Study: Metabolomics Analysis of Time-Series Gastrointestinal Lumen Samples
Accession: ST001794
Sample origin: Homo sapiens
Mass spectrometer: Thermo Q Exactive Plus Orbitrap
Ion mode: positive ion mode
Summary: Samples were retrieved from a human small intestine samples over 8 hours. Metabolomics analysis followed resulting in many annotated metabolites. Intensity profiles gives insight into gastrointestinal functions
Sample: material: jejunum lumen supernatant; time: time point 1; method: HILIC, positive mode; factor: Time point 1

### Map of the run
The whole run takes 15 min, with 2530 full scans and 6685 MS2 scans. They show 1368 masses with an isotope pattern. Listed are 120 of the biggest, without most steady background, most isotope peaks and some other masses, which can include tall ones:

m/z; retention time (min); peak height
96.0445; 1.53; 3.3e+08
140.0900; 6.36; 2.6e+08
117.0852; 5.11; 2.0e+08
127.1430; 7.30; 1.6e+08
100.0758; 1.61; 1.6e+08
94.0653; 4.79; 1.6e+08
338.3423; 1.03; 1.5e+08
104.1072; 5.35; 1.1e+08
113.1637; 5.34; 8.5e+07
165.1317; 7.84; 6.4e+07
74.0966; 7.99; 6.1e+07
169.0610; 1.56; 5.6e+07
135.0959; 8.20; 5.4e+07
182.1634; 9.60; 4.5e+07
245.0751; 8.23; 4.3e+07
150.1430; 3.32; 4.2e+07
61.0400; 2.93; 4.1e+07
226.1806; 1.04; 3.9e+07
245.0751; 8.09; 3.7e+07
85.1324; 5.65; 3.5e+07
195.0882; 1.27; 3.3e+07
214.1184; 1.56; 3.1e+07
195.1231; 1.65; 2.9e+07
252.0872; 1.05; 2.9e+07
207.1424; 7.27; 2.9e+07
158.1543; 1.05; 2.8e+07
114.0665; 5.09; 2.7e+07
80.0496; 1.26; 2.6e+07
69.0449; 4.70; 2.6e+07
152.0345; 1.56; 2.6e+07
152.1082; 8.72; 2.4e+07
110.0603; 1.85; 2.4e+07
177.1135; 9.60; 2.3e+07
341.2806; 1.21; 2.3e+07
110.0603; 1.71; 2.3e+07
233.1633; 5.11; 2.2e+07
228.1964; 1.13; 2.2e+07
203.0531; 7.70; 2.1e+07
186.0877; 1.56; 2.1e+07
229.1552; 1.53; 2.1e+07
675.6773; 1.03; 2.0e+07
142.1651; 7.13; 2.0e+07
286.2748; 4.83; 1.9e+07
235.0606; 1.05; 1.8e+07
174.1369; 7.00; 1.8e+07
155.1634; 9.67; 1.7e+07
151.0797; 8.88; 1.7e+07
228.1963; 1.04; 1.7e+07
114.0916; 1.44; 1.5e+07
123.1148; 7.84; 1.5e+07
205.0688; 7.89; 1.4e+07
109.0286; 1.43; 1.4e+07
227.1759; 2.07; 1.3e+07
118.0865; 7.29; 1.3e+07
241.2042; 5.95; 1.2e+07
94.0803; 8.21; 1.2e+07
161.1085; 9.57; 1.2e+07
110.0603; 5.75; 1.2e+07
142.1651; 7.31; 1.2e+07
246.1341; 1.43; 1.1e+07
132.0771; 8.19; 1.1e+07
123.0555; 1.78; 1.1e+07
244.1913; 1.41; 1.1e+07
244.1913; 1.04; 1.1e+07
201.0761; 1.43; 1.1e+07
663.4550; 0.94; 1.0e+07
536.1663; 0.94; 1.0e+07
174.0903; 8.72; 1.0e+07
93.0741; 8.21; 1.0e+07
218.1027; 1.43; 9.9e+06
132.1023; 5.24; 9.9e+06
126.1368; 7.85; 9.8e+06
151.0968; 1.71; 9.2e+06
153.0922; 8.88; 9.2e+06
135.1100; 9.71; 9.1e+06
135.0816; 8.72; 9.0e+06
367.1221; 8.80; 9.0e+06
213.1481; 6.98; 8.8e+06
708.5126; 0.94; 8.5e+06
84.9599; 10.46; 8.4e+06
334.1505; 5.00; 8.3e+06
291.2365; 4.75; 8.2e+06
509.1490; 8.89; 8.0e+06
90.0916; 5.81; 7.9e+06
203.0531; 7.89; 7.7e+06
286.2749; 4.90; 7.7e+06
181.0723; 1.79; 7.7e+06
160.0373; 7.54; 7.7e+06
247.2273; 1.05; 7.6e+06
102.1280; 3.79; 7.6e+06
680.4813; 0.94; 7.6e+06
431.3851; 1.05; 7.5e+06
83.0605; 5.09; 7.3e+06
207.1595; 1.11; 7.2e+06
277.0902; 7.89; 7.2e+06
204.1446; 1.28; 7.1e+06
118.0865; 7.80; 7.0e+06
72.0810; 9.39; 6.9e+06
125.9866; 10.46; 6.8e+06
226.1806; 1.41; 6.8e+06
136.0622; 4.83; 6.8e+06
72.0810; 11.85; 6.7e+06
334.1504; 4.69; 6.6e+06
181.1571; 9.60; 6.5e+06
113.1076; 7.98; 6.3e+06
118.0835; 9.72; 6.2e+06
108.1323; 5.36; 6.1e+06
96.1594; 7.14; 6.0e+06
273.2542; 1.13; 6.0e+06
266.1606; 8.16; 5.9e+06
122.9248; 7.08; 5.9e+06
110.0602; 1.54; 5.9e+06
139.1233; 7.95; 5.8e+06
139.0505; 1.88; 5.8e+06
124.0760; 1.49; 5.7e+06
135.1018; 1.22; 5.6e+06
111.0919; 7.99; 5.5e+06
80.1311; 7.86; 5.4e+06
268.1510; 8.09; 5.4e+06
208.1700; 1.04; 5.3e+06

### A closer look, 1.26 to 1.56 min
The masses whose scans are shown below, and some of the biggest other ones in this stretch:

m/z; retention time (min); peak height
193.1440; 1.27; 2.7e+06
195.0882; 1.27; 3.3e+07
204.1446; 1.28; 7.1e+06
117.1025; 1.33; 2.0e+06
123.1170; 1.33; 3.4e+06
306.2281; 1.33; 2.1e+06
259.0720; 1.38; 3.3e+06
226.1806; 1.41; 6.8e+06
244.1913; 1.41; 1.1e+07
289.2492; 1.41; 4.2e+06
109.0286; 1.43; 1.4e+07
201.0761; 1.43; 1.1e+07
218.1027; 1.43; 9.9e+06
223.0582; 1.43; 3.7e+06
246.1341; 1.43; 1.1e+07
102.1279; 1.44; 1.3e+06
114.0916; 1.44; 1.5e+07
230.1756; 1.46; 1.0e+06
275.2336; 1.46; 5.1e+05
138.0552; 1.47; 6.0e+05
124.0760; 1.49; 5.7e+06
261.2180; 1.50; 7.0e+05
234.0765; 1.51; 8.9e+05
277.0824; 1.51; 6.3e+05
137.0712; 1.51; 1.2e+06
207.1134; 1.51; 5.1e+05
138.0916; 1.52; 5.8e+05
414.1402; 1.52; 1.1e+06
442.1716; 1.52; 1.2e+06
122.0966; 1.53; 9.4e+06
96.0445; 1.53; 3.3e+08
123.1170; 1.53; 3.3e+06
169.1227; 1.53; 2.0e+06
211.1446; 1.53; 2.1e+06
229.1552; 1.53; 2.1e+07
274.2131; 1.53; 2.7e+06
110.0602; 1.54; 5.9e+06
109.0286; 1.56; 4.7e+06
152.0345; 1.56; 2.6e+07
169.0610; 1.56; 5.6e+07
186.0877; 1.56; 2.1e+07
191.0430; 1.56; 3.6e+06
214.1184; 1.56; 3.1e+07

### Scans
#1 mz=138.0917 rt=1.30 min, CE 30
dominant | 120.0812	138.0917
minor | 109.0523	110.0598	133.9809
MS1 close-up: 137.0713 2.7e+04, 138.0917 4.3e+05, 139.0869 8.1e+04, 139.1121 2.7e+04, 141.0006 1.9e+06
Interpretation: C8H12NO+; most likely C8H11NO as [M+H]+. No structure assigned. (p = 0.97).
Assigned peaks: 109.0523 = C6H7NO+• | 110.0598 = C6H8NO+ | 120.0812 = C8H10N+ | 138.0917 = C8H12NO+ (precursor)

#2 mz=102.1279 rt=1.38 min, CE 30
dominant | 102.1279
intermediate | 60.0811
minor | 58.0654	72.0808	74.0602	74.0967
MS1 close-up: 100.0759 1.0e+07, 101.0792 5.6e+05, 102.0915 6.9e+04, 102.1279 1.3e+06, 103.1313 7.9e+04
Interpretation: Ion formula C6H16N+; adduct and structure open. (p = 1.00). Likely class: Organonitrogen compounds.
Assigned peaks: 58.0654 = C3H8N+ | 60.0811 = C3H10N+ | 74.0967 = C4H12N+ | 102.1279 = C6H16N+ (precursor)

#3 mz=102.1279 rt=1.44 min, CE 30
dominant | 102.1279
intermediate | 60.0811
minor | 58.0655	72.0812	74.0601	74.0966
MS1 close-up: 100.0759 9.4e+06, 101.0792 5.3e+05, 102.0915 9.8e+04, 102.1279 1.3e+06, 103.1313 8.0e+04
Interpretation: Ion formula C6H16N+; adduct and structure open. (p = 1.00). Likely class: Organonitrogen compounds.
Assigned peaks: 58.0655 = C3H8N+ | 60.0811 = C3H10N+ | 72.0812 = C4H10N+ | 74.0966 = C4H12N+ | 102.1279 = C6H16N+ (precursor)

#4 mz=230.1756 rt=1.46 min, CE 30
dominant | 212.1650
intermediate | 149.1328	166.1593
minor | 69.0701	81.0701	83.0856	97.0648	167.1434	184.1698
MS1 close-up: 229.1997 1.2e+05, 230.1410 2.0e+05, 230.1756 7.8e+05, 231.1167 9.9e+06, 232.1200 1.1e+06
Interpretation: C12H24NO3+; most likely C12H23NO3 as [M+H]+. No structure assigned. (p = 0.98). Likely class: Fatty Acyls.
Possible structures for C12H23NO3 [M+H]+ (probability): 12-amino-12-oxododecanoic acid, NC(=O)CCCCCCCCCCC(=O)O (in silico) 21% | not listed 79%
Assigned peaks: 69.0701 = C5H9+ | 81.0701 = C6H9+ | 83.0856 = C6H11+ | 149.1328 = C11H17+ | 166.1593 = C11H20N+ | 167.1434 = C11H19O+ | 184.1698 = C11H22NO+ | 212.1650 = C12H22NO2+

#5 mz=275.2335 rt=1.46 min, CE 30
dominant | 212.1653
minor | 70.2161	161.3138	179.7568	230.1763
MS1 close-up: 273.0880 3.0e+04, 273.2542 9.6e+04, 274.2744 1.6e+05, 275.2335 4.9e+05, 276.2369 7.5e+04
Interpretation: C14H31N2O3+; most likely C14H27NO3 as [M+NH4]+. No structure assigned. (p = 0.76).
Possible structures for C14H27NO3 [M+NH4]+ (probability): 12-(dimethylamino)-12-oxododecanoic acid, CN(C)C(=O)CCCCCCCCCCC(=O)O 25% | 12-(ethylamino)-12-oxododecanoic acid, CCNC(=O)CCCCCCCCCCC(=O)O 21% | N-Lauroylglycine, CCCCCCCCCCCC(=O)NCC(=O)O 3% | not listed 51%
Assigned peaks: 212.1653 = C12H22NO2+ | 230.1763 = C12H24NO3+

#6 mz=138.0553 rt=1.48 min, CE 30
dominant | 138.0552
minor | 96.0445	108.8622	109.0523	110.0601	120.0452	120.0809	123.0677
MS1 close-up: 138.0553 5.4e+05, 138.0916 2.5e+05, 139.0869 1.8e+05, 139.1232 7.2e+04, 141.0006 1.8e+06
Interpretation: Ion formula C7H8NO2+; adduct and structure open. (p = 1.00).
Assigned peaks: 96.0445 = C5H6NO+ | 109.0523 = C6H7NO+• | 110.0601 = C6H8NO+ | 120.0452 = C7H6NO+ | 138.0552 = C7H8NO2+ (precursor)

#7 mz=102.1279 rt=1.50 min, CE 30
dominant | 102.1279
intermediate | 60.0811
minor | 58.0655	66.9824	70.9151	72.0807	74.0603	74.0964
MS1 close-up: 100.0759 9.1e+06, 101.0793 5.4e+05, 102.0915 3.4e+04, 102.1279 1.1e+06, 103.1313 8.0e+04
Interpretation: Ion formula C6H16N+; adduct and structure open. (p = 1.00). Likely class: Organonitrogen compounds.
Assigned peaks: 58.0655 = C3H8N+ | 60.0811 = C3H10N+ | 72.0807 = C4H10N+ | 74.0964 = C4H12N+ | 102.1279 = C6H16N+ (precursor)

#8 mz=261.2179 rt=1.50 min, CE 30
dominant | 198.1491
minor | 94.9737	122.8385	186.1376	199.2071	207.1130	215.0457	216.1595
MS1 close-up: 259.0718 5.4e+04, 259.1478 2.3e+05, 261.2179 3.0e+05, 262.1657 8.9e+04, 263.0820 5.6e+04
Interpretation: Ion formula C13H29N2O3+; adduct and structure open. Another ion of the same compound would help confirm this. (p = 0.98).
Assigned peaks: 198.1491 = C11H20NO2+ | 216.1595 = C11H22NO3+

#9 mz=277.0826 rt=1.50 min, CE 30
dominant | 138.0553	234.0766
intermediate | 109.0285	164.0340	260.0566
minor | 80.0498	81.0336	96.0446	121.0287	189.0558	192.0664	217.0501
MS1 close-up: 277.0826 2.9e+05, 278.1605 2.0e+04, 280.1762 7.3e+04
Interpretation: Ion formula probably C13H13N2O5+. (p = 0.80).
Possible structures for C13H12N2O5 [M+H]+ (probability): COc1ccc(C=C2C(=O)NC(=O)N=C2O)cc1OC 33% | COc1ccc(C=C2C(=O)NC(=O)N=C2O)c(OC)c1 5% | ethyl 4-(2,4,6-trioxo-1,3-diazinan-1-yl)benzoate, CCOC(=O)c1ccc(N2C(=O)CC(=O)NC2=O)cc1 3% | not listed 59%
Assigned peaks: 81.0336 = C5H5O+ | 109.0285 = C6H5O2+ | 121.0287 = C7H5O2+ | 138.0553 = C7H8NO2+ | 164.0340 = C8H6NO3+ | 189.0558 = C11H9O3+ | 217.0501 = C12H9O4+ | 234.0766 = C12H12NO4+ | 260.0566 = C13H10NO5+

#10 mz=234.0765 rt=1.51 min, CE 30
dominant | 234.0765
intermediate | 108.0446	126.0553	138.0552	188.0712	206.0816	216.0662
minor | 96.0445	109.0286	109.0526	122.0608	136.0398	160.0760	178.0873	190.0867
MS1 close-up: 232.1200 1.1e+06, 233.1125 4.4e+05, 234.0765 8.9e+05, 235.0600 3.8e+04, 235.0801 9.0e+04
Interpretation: Appears at about the same time as scan 9, which has this ion among its fragments, so it may be a piece broken off in the ion source. Going by this scan only: Ion formula C12H12NO4+; adduct and structure open. (p = 0.97).
Assigned peaks: 96.0445 = C5H6NO+ | 108.0446 = C6H6NO+ | 109.0286 = C6H5O2+ | 126.0553 = C6H8NO2+ | 136.0398 = C7H6NO2+ | 138.0552 = C7H8NO2+ | 160.0760 = C10H10NO+ | 188.0712 = C11H10NO2+ | 190.0867 = C11H12NO2+ | 206.0816 = C11H12NO3+ | 216.0662 = C12H10NO3+ | 234.0765 = C12H12NO4+ (precursor)

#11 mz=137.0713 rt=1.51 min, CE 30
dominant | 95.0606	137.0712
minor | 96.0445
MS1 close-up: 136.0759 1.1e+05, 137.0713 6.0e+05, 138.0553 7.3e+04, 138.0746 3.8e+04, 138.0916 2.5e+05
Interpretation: Ion formula C7H9N2O+; adduct and structure open. (p = 0.98).
Assigned peaks: 95.0606 = C5H7N2+ | 96.0445 = C5H6NO+ | 137.0712 = C7H9N2O+ (precursor)

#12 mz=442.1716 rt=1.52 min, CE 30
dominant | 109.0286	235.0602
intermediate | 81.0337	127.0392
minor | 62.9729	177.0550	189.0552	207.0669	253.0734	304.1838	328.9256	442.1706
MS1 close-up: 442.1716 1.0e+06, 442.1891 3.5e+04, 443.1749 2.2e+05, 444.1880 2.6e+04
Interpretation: Ion formula probably C20H28NO10+. (p = 0.51).
Possible structures for C20H24O10 [M+NH4]+ (probability): CC(=O)OCC1OC(Oc2ccccc2)C(OC(C)=O)C(OC(C)=O)C1OC(C)=O 27% | not listed 73%
Assigned peaks: 81.0337 = C5H5O+ | 109.0286 = C6H5O2+ | 127.0392 = C6H7O3+ | 177.0550 = C10H9O3+ | 189.0552 = C11H9O3+ | 235.0602 = C12H11O5+ | 442.1706 = C20H28NO10+ (precursor)

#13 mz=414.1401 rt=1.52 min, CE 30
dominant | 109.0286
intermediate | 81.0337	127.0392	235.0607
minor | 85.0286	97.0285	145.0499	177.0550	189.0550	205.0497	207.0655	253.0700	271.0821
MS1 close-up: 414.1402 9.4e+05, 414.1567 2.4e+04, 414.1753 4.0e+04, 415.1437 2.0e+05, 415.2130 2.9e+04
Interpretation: C18H24NO10+; most likely C18H20O10 as [M+NH4]+. No structure assigned. (p = 0.94).
Assigned peaks: 81.0337 = C5H5O+ | 85.0286 = C4H5O2+ | 109.0286 = C6H5O2+ | 127.0392 = C6H7O3+ | 177.0550 = C10H9O3+ | 189.0550 = C11H9O3+ | 207.0655 = C11H11O4+ | 235.0607 = C12H11O5+

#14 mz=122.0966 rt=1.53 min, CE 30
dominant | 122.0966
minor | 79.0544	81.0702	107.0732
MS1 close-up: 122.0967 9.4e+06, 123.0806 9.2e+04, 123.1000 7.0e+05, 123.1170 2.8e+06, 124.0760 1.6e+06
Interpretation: Ion formula C8H12N+; adduct and structure open. (p = 1.00).
Assigned peaks: 79.0544 = C6H7+ | 81.0702 = C6H9+ | 107.0732 = C7H9N+• | 122.0966 = C8H12N+ (precursor)

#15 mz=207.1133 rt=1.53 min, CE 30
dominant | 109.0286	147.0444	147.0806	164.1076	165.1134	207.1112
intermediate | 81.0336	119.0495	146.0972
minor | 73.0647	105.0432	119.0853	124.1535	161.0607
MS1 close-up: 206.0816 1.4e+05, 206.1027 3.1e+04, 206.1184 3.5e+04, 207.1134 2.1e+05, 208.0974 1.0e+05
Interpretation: Mass differences fit HNCO to 164.1076. Low-mass fragments fit 165.1134 C8H13N4+, 164.1076 C10H14NO+, 146.0972 C10H12N+, 119.0853 C9H11+, 109.0286 C6H5O2+, 81.0336 C5H5O+, 73.0647 C4H9O+. No confident formula. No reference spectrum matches.

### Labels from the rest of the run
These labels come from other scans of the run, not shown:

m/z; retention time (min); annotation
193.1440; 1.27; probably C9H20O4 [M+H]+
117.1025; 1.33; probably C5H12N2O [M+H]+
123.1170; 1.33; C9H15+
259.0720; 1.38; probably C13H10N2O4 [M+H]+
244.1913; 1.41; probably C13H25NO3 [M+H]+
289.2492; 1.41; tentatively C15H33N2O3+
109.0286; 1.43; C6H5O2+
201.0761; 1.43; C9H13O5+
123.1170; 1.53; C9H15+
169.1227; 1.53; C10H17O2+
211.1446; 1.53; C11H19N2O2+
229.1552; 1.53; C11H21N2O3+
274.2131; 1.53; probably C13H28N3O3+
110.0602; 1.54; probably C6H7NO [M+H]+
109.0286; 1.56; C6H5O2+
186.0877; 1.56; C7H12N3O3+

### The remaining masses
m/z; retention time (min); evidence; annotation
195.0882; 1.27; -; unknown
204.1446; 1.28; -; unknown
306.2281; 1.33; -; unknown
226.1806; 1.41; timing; probably [M+H-H2O]+ of the molecule that gives 244.1913 (C13H25NO3)
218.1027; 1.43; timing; probably [M+NH4]+ of the molecule that gives 201.0761 (C9H12O5)
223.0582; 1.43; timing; probably [M+Na]+ of the molecule that gives 201.0761 (C9H12O5)
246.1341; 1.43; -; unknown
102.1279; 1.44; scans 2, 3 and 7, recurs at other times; C6H16N+ (perhaps background, or a peak's tail)
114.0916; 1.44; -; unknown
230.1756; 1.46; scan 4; probably C12H23NO3 [M+H]+, in a PEG-type series, so probably a contaminant
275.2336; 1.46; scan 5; probably C14H27NO3 [M+NH4]+
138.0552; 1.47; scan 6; C7H8NO2+
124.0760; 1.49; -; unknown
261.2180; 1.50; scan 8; probably C13H29N2O3+
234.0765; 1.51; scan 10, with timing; C12H12NO4+, probably an in-source fragment of the molecule that gives 277.0824 (tentatively C13H13N2O5+)
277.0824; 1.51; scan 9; tentatively C13H13N2O5+
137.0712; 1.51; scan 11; C7H9N2O+
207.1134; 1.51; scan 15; unknown
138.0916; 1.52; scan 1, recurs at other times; probably C8H11NO [M+H]+ (perhaps background, or a peak's tail)
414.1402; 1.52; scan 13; probably C18H20O10 [M+NH4]+
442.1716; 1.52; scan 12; tentatively C20H28NO10+
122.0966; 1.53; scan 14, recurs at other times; C8H12N+ (perhaps background, or a peak's tail)
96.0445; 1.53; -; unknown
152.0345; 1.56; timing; probably [M+H-NH3]+ of the molecule that gives 186.0877 (C7H8N2O3)
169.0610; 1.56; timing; probably [M+H]+ of the molecule that gives 186.0877 (C7H8N2O3)
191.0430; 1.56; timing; probably [M+Na]+ of the molecule that gives 186.0877 (C7H8N2O3)
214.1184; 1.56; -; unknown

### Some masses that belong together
- At 1.41 min, 2 masses probably come from one molecule, C13H25NO3: 244.1913 [M+H]+ and 226.1806 [M+H-H2O]+.
- At 1.43 min, 3 masses probably come from one molecule, C9H12O5: 201.0761 [M+H]+, 223.0582 [M+Na]+ and 218.1027 [M+NH4]+.
- At 1.56 min, 4 masses probably come from one molecule, C7H8N2O3: 186.0877 [M+NH4]+, 169.0610 [M+H]+, 191.0430 [M+Na]+ and 152.0345 [M+H-NH3]+.